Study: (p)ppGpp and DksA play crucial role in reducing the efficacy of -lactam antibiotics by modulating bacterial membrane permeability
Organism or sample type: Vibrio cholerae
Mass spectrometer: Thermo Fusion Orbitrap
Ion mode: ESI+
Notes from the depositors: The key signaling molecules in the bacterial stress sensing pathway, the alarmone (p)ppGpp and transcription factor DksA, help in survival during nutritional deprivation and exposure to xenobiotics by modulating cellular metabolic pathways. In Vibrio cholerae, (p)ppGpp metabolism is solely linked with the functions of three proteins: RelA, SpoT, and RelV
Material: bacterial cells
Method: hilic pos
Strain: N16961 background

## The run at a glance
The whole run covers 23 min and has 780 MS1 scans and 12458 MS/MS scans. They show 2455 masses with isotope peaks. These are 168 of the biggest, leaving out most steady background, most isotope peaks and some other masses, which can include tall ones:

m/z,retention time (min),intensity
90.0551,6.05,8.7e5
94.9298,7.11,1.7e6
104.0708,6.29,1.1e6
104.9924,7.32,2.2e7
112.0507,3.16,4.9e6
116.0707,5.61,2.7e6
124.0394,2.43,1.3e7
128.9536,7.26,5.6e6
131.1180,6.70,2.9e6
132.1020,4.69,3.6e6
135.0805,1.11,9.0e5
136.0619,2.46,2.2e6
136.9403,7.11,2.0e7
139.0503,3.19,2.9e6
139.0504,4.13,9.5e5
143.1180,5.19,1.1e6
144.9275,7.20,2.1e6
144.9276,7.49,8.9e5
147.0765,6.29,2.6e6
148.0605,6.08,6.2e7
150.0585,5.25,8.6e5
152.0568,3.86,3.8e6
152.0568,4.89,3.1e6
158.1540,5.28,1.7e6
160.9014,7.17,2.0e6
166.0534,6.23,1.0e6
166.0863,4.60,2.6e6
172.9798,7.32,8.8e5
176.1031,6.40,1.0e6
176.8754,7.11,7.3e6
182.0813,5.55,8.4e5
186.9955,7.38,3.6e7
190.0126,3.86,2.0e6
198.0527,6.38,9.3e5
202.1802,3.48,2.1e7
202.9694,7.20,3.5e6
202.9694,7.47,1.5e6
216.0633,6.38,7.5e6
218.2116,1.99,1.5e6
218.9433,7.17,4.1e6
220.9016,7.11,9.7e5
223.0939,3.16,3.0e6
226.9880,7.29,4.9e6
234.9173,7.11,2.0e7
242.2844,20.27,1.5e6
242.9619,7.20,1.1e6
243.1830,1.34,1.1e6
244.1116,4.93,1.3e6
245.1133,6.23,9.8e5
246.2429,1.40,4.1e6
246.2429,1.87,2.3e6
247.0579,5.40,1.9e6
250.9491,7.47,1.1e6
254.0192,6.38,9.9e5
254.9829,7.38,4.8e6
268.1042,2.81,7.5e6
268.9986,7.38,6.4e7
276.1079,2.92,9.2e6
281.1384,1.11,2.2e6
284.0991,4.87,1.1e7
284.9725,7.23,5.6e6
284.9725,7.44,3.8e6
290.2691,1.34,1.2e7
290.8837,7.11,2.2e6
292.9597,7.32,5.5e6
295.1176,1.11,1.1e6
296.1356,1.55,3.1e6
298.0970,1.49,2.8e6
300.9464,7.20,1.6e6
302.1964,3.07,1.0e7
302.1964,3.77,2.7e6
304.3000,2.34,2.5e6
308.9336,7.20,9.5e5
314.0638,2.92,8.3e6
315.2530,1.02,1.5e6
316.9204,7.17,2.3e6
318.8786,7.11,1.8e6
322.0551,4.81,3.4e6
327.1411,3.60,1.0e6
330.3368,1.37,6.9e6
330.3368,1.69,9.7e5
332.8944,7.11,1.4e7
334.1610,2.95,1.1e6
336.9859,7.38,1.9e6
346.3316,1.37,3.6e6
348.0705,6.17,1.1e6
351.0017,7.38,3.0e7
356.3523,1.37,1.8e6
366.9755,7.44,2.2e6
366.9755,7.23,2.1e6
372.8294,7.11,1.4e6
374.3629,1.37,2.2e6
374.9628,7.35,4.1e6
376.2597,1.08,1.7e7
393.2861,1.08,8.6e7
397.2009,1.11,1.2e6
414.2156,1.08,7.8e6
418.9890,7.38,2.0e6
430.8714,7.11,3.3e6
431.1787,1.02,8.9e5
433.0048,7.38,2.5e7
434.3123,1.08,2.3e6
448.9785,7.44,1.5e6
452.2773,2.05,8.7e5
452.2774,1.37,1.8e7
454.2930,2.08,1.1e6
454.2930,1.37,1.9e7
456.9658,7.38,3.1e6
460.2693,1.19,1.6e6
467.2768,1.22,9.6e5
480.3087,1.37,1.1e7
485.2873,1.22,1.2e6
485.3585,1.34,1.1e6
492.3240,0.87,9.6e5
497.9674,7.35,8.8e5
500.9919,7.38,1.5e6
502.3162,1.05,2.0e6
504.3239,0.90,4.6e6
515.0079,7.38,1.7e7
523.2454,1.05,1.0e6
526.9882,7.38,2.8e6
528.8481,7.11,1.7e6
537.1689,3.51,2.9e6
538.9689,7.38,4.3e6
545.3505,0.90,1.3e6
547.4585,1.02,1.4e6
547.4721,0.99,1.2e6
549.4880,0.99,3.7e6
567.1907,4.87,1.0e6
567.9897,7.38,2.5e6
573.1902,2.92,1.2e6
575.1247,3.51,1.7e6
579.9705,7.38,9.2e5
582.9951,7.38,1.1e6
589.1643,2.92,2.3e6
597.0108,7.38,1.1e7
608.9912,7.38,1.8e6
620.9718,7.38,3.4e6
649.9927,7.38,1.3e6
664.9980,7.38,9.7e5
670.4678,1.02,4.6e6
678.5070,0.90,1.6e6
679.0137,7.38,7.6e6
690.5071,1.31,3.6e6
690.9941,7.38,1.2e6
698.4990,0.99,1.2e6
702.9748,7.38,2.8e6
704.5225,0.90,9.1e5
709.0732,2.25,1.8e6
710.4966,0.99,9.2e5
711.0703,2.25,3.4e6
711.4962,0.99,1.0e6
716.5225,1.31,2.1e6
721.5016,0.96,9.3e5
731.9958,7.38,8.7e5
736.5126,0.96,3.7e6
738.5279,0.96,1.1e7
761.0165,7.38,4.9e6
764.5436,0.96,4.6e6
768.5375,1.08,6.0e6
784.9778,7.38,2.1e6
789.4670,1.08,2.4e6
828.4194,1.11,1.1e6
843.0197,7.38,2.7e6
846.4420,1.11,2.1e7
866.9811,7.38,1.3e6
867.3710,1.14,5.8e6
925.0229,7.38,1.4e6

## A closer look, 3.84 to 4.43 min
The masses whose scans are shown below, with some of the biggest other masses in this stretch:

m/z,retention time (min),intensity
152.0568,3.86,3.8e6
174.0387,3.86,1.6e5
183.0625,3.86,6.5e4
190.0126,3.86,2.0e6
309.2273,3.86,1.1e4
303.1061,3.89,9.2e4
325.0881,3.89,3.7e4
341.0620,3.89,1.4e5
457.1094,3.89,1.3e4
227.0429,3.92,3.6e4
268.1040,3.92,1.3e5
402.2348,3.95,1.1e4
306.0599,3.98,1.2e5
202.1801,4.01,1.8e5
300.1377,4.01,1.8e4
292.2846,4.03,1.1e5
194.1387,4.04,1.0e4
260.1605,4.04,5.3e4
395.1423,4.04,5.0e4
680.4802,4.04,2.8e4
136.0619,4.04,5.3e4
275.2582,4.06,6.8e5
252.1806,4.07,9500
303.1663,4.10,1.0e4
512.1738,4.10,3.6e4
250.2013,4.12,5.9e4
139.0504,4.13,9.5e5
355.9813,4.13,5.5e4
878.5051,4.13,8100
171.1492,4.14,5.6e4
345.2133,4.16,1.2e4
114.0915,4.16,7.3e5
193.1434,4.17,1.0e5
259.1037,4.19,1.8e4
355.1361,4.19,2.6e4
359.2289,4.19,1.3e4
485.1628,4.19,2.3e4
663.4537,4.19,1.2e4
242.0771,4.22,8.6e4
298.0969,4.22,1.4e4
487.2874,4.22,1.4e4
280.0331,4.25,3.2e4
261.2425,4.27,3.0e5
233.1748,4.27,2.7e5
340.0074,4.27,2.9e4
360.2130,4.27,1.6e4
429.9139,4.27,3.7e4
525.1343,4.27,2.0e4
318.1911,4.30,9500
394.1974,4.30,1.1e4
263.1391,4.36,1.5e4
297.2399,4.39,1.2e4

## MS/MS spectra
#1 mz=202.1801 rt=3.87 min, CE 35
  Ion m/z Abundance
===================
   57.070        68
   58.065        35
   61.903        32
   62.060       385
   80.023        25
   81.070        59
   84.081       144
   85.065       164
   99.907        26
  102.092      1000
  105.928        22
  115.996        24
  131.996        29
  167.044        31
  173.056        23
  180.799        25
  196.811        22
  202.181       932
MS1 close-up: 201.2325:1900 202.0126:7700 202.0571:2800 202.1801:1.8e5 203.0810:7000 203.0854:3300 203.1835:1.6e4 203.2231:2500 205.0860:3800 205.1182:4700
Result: [M+H]+ of 4-Hydroxy-1-(2-hydroxyethyl)-2,2,6,6-tetramethylpiperidine (C11H23NO2); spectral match. CC1(C)CC(O)CC(C)(C)N1CCO.
Peaks:
- 202.181 C11H24NO2+ (precursor)
- 102.092 C5H12NO+
- 85.065 C5H9O+
- 84.081 C5H10N+ tetrahydropyridinium (piperidine type)
- 81.070 C6H9+
- 62.060 C2H8NO+
- 58.065 C3H8N+
- 57.070 C4H9+

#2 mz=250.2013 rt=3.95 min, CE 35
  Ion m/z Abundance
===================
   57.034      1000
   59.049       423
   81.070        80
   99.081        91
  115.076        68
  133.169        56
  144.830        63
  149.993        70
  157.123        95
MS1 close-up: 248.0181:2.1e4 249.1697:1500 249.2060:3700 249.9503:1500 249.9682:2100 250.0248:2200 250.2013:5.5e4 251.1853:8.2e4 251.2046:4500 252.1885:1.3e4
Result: Ion formula probably C12H28NO4+. Estimated probability 0.67.
Peaks:
- 157.123 C9H17O2+
- 115.076 C6H11O2+
- 99.081 C6H11O+
- 81.070 C6H9+
- 59.049 C3H7O+
- 57.034 C3H5O+

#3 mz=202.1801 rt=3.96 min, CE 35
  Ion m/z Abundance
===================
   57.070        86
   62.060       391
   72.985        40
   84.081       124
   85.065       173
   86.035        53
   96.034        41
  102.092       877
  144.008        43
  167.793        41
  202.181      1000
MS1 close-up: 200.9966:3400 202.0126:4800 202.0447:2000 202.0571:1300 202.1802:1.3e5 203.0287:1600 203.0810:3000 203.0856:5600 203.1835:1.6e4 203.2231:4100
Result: [M+H]+, C11H23NO2, CC1(C)CC(O)CC(C)(C)N1CCO, 4-Hydroxy-1-(2-hydroxyethyl)-2,2,6,6-tetramethylpiperidine [level 2].
Peaks:
- 202.181 C11H24NO2+ (precursor)
- 102.092 C5H12NO+
- 85.065 C5H9O+
- 84.081 C5H10N+ tetrahydropyridinium (piperidine type)
- 62.060 C2H8NO+
- 57.070 C4H9+

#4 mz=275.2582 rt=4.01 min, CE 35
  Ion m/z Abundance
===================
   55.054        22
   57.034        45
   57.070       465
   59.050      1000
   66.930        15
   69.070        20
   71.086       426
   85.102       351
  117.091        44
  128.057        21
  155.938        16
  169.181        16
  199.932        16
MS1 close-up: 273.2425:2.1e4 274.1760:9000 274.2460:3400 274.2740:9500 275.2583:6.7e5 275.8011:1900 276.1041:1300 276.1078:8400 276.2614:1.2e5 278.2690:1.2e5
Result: Ion C16H35O3+, likely [M+H]+ of C16H34O3; structure open. Estimated probability 0.99.
Peaks:
- 117.091 C6H13O2+
- 85.102 C6H13+
- 71.086 C5H11+
- 59.050 C3H7O+
- 57.070 C4H9+
- 57.034 C3H5O+
Chance of each structure for C16H34O3 [M+H]+:
- 1-(1-decoxypropan-2-yloxy)propan-2-ol, CCCCCCCCCCOCC(C)OCC(C)O (11%)
- CC(C)CCCC(C)CCOCC(C)OCC(C)O (in silico) (8%)
- none of these (81%)

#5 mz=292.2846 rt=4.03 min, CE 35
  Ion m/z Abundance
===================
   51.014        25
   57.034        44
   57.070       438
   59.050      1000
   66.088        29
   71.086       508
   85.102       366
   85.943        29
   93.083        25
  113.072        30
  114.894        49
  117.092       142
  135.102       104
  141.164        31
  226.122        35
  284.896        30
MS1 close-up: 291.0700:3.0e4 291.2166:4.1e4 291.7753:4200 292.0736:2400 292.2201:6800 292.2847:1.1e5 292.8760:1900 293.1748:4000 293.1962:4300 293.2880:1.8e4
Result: Ion C16H38NO3+, likely [M+NH4]+ of C16H34O3; structure open. Estimated probability 0.95.
Peaks:
- 135.102 C6H15O3+
- 117.092 C6H13O2+
- 85.102 C6H13+
- 71.086 C5H11+
- 59.050 C3H7O+
- 57.070 C4H9+
- 57.034 C3H5O+

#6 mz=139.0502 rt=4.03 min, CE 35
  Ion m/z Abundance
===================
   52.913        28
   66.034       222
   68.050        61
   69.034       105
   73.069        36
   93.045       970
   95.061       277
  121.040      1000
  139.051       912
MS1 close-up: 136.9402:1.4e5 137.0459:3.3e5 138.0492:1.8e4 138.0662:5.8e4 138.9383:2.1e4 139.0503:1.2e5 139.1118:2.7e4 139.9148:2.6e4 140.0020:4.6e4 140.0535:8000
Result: [M+H]+, C6H6N2O2, O=C(O)C=Cc1c[nH]cn1, Urocanic acid [level 2].
Peaks:
- 139.051 C6H7N2O2+ (precursor)
- 121.040 C6H5N2O+ (H2O lost)
- 95.061 C5H7N2+ (CO2 lost)
- 93.045 C5H5N2+ (CH2O2 lost)
- 68.050 C4H6N+ (C2HNO2 lost)
- 66.034 C4H4N+ (C2H3NO2 lost)

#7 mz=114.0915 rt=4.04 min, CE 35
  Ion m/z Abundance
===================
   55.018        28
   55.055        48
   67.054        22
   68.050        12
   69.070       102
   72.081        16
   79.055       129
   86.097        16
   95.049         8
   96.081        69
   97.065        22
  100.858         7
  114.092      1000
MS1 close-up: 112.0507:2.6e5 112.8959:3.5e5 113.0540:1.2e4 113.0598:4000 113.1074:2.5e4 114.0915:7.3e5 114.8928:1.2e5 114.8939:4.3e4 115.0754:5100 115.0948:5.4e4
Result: Ion formula C6H12NO+; adduct and structure open. Estimated probability 1.00.
Peaks:
- 114.092 C6H12NO+ (precursor)
- 97.065 C6H9O+ (NH3 lost)
- 96.081 C6H10N+ (H2O lost)
- 86.097 C5H12N+ (CO lost)
- 79.055 C6H7+ (H2O + NH3 lost)
- 72.081 C4H10N+ (C2H2O lost)
- 69.070 C5H9+ (CH3NO lost)
- 68.050 C4H6N+ (C2H6O lost)
- 67.054 C5H7+ (CH5NO lost)
- 55.055 C4H7+ (C2H5NO lost)
- 55.018 C3H3O+ (C3H9N lost)

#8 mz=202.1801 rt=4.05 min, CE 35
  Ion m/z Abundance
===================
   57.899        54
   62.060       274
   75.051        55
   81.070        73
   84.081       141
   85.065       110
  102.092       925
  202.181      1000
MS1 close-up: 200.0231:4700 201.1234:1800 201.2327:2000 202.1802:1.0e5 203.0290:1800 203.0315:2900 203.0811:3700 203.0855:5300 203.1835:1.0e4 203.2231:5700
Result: Putatively 4-Hydroxy-1-(2-hydroxyethyl)-2,2,6,6-tetramethylpiperidine (C11H23NO2, [M+H]+): CC1(C)CC(O)CC(C)(C)N1CCO.
Peaks:
- 202.181 C11H24NO2+ (precursor)
- 102.092 C5H12NO+
- 85.065 C5H9O+
- 84.081 C5H10N+ tetrahydropyridinium (piperidine type)
- 81.070 C6H9+
- 62.060 C2H8NO+

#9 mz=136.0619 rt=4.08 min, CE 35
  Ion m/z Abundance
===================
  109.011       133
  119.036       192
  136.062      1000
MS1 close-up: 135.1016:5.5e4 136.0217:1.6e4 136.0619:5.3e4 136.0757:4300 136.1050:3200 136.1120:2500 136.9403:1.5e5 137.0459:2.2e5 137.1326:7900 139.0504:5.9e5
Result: Ion formula C5H6N5+; adduct and structure open. Estimated probability 1.00.
Peaks:
- 136.062 C5H6N5+ (precursor)
- 119.036 C5H3N4+ (NH3 lost)

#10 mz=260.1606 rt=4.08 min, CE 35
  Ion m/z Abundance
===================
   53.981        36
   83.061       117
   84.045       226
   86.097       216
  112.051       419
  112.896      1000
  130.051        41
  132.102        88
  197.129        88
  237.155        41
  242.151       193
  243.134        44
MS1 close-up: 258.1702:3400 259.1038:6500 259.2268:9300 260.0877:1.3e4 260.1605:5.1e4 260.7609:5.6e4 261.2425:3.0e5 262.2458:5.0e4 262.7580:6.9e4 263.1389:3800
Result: Ion C11H22N3O4+, likely [M+H]+ of C11H21N3O4; structure open. Estimated probability 0.89. The spectrum may be mixed.
Peaks:
- 243.134 C11H19N2O4+ (NH3 lost)
- 242.151 C11H20N3O3+ (H2O lost)
- 197.129 C10H17N2O2+ (CH5NO2 lost)
- 132.102 C6H14NO2+
- 130.051 C5H8NO3+
- 112.051 C4H6N3O+
- 86.097 C5H12N+
- 84.045 C4H6NO+
- 83.061 C4H7N2+

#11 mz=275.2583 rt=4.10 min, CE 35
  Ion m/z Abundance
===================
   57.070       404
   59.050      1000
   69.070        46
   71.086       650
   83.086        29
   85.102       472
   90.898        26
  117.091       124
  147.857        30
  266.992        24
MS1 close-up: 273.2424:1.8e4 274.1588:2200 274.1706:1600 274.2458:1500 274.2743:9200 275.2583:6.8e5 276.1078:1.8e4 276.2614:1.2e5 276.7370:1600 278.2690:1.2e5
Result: Ion C16H35O3+, likely [M+H]+ of C16H34O3; structure open. Estimated probability 0.99.
Peaks:
- 117.091 C6H13O2+
- 85.102 C6H13+
- 71.086 C5H11+
- 69.070 C5H9+
- 59.050 C3H7O+
- 57.070 C4H9+
Chance of each structure for C16H34O3 [M+H]+:
- 1-(1-decoxypropan-2-yloxy)propan-2-ol, CCCCCCCCCCOCC(C)OCC(C)O (11%)
- CC(C)CCCC(C)CCOCC(C)OCC(C)O (in silico) (8%)
- none of these (81%)

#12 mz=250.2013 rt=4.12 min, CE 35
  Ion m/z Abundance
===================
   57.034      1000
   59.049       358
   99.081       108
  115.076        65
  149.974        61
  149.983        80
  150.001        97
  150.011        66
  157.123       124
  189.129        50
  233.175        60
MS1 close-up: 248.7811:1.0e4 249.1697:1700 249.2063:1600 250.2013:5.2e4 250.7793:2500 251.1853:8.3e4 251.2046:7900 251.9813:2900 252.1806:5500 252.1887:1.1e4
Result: Ion formula probably C12H28NO4+. Estimated probability 0.67.
Peaks:
- 233.175 C12H25O4+ (NH3 lost)
- 157.123 C9H17O2+
- 115.076 C6H11O2+
- 99.081 C6H11O+
- 59.049 C3H7O+
- 57.034 C3H5O+
Chance of each structure for C12H24O4 [M+NH4]+:
- C=CCOCC(C)OCC(C)OCC(C)O (31%)
- 2-[2-(2-prop-2-enoxypropoxy)propoxy]propan-1-ol, C=CCOC(C)COC(C)COC(C)CO (5%)
- none of these (64%)

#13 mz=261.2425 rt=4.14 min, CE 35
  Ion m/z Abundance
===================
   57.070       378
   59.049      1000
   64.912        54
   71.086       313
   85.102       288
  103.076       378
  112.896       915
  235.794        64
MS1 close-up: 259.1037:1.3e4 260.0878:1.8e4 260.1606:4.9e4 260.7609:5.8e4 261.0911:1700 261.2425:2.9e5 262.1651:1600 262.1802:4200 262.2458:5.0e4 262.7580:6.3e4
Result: Ion C15H33O3+, likely [M+H]+ of C15H32O3; structure open. Estimated probability 0.97.
Peaks:
- 103.076 C5H11O2+
- 85.102 C6H13+
- 71.086 C5H11+
- 59.049 C3H7O+
- 57.070 C4H9+
Chance of each structure for C15H32O3 [M+H]+:
- 1-[2-(2-methoxyethoxy)ethoxy]decane, CCCCCCCCCCOCCOCCOC (45%)
- none of these (55%)

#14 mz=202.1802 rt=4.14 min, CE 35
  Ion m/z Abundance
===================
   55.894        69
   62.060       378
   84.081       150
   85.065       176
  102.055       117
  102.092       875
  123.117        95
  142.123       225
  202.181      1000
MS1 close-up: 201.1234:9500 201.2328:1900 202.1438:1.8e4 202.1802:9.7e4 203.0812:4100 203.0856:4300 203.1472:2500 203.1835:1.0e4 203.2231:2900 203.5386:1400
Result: Level 2: 4-Hydroxy-1-(2-hydroxyethyl)-2,2,6,6-tetramethylpiperidine | C11H23NO2 | [M+H]+ | CC1(C)CC(O)CC(C)(C)N1CCO.
Peaks:
- 202.181 C11H24NO2+ (precursor)
- 123.117 C9H15+
- 102.092 C5H12NO+
- 85.065 C5H9O+
- 84.081 C5H10N+ tetrahydropyridinium (piperidine type)
- 62.060 C2H8NO+

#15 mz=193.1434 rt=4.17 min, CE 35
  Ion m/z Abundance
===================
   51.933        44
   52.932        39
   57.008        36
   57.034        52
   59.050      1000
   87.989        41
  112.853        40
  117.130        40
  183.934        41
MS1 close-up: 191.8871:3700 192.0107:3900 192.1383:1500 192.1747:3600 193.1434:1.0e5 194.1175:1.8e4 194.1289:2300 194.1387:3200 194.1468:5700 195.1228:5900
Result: Ion formula C9H21O4+; adduct and structure open. Estimated probability 0.93.
Peaks:
- 59.050 C3H7O+
- 57.034 C3H5O+
Chance of each structure for C9H20O4 [M+H]+:
- 2-[2-(2-hydroxypropoxy)propoxy]propan-1-ol, CC(O)COC(C)COC(C)CO (26%)
- 2-[2-(3-hydroxypropoxy)propoxy]propan-1-ol, CC(CO)OCC(C)OCCCO (7%)
- CC(CO)OCCCOCCCO (in silico) (4%)
- none of these (63%)

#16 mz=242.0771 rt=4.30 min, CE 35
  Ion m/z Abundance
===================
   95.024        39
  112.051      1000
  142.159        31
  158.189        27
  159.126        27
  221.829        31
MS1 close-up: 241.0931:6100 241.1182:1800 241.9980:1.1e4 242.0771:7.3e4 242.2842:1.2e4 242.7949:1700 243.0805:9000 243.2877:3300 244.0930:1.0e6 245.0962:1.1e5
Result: Ion formula C9H12N3O5+; adduct and structure open. Estimated probability 0.99.
Peaks:
- 112.051 C4H6N3O+
Chance of each structure for C9H11N3O5 [M+H]+:
- Nc1ccn(C2OC(CO)C(O)C2=O)c(=O)n1 (7%)
- Nc1ccn(C(C=O)OC(C=O)CO)c(=O)n1 (7%)
- none of these (86%)

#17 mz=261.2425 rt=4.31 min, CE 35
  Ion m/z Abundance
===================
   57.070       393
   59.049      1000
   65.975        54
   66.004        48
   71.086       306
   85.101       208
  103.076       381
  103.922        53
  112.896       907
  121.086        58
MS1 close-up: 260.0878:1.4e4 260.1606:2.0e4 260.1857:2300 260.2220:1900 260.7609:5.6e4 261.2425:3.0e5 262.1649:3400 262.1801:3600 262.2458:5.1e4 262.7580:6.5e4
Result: Ion C15H33O3+, likely [M+H]+ of C15H32O3; structure open. Estimated probability 0.96.
Peaks:
- 121.086 C5H13O3+
- 103.076 C5H11O2+
- 85.101 C6H13+
- 71.086 C5H11+
- 59.049 C3H7O+
- 57.070 C4H9+
Chance of each structure for C15H32O3 [M+H]+:
- 1-[2-(2-methoxyethoxy)ethoxy]decane, CCCCCCCCCCOCCOCCOC (45%)
- none of these (55%)

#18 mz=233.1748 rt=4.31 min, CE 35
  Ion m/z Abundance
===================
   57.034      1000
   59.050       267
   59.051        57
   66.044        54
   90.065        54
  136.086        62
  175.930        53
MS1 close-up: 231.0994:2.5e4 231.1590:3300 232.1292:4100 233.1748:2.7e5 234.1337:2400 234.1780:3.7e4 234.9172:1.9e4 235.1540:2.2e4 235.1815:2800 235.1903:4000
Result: Ion formula C12H25O4+; adduct and structure open. Estimated probability 0.99.
Peaks:
- 59.050 C3H7O+
- 57.034 C3H5O+
Chance of each structure:
- C=CCOCC(C)OCC(C)OCC(C)O as [M+H]+ (15%)
- Tetrapropylene glycol, CC(O)COC(C)COC(C)COC(C)CO as [M+H-H2O]+ (5%)
- none of these (80%)

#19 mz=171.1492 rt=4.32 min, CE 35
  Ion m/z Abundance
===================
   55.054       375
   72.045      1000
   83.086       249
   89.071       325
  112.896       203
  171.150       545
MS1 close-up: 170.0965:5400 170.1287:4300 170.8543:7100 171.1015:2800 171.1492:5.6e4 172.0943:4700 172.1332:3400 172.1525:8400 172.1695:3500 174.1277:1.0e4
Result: Ion C9H19N2O+, likely [M+H]+ of C9H18N2O; structure open. Estimated probability 0.98.
Peaks:
- 171.150 C9H19N2O+ (precursor)
- 89.071 C3H9N2O+ (C6H10 lost)
- 83.086 C6H11+ (C3H8N2O lost)
- 72.045 C3H6NO+ (C6H13N lost)
- 55.054 C4H7+
Chance of each structure for C9H18N2O [M+H]+:
- 3-Cyclohexyl-1,1-dimethylurea, CN(C)C(=O)NC1CCCCC1 (26%)
- none of these (74%)

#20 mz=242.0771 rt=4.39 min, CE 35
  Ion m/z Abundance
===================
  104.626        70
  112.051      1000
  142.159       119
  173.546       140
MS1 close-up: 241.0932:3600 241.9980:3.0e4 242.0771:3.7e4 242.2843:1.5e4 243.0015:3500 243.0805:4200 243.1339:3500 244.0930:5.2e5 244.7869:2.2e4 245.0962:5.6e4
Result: Ion formula C9H12N3O5+; adduct and structure open. Estimated probability 0.99. The spectrum may be mixed.
Peaks:
- 112.051 C4H6N3O+
Chance of each structure for C9H11N3O5 [M+H]+:
- Nc1ccn(C2OC(CO)C(O)C2=O)c(=O)n1 (7%)
- Nc1ccn(C(C=O)OC(C=O)CO)c(=O)n1 (7%)
- none of these (86%)

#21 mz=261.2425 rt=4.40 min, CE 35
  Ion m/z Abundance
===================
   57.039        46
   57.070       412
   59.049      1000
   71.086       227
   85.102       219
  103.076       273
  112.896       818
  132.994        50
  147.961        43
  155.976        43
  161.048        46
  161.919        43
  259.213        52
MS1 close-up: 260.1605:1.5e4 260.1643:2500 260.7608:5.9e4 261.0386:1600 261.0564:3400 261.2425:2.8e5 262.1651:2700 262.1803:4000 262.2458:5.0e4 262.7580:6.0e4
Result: Ion C15H33O3+, likely [M+H]+ of C15H32O3; structure open. Estimated probability 0.96. Class: Organooxygen compounds.
Peaks:
- 103.076 C5H11O2+
- 85.102 C6H13+
- 71.086 C5H11+
- 59.049 C3H7O+
- 57.070 C4H9+
Chance of each structure for C15H32O3 [M+H]+:
- 1-[2-(2-methoxyethoxy)ethoxy]decane, CCCCCCCCCCOCCOCCOC (45%)
- none of these (55%)

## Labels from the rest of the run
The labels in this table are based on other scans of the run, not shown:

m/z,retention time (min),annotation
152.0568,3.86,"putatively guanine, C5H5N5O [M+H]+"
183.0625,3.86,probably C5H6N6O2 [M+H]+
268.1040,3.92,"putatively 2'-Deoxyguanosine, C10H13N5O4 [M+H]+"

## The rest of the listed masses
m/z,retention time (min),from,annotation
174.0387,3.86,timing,probably [M+Na]+ of the molecule that gives 152.0568 (putatively guanine)
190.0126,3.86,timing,probably [M+K]+ of the molecule that gives 152.0568 (putatively guanine)
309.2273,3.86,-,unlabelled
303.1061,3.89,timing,probably [2M+H]+ of the molecule that gives 152.0568 (putatively guanine)
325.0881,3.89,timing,probably [2M+Na]+ of the molecule that gives 152.0568 (putatively guanine)
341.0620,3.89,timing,probably [2M+K]+ of the molecule that gives 152.0568 (putatively guanine)
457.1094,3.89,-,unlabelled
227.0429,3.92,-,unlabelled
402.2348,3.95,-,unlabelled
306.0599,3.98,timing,probably [M+K]+ of the molecule that gives 268.1040 (putatively 2'-Deoxyguanosine)
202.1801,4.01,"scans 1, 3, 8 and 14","putatively 4-Hydroxy-1-(2-hydroxyethyl)-2,2,6,6-tetramethylpiperidine, C11H23NO2 [M+H]+, usually a lab contaminant"
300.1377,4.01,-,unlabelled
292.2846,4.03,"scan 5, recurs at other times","probably C16H34O3 [M+NH4]+ (perhaps background, or a peak's tail)"
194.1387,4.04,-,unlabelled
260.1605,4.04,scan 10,probably C11H21N3O4 [M+H]+ (the spectrum may be mixed)
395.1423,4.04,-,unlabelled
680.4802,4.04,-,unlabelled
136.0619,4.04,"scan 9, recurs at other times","C5H6N5+ (perhaps background, or a peak's tail)"
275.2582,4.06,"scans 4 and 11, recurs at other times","probably C16H34O3 [M+H]+ (perhaps background, or a peak's tail)"
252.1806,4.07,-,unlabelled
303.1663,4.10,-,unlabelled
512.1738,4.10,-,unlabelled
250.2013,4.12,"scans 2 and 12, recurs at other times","tentatively C12H28NO4+ (perhaps background, or a peak's tail)"
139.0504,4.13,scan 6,"putatively Urocanic acid, C6H6N2O2 [M+H]+"
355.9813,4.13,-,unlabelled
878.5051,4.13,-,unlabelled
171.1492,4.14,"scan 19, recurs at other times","probably C9H18N2O [M+H]+ (perhaps background, or a peak's tail)"
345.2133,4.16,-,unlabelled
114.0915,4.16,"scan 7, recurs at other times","C6H12NO+ (perhaps background, or a peak's tail)"
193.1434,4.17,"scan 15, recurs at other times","C9H21O4+ (perhaps background, or a peak's tail)"
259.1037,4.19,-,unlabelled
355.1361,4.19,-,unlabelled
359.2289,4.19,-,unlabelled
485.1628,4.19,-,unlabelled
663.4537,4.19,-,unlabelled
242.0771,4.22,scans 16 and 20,C9H12N3O5+
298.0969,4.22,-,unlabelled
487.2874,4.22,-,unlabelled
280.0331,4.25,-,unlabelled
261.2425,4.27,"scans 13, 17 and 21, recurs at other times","probably C15H32O3 [M+H]+ (perhaps background, or a peak's tail)"
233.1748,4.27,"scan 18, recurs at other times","C12H25O4+ (perhaps background, or a peak's tail)"
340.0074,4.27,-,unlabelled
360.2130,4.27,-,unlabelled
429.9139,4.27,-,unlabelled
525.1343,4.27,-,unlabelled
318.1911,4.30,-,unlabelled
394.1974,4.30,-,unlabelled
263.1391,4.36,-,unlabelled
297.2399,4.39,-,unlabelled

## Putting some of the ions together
- At 3.86 min, 6 masses probably come from one molecule, putatively guanine (C5H5N5O): 152.0568 [M+H]+, 174.0387 [M+Na]+, 190.0126 [M+K]+, 303.1061 [2M+H]+, 325.0881 [2M+Na]+ and 341.0620 [2M+K]+.
- At 3.92 min, 2 masses probably come from one molecule, putatively 2'-Deoxyguanosine (C10H13N5O4): 268.1040 [M+H]+ and 306.0599 [M+K]+.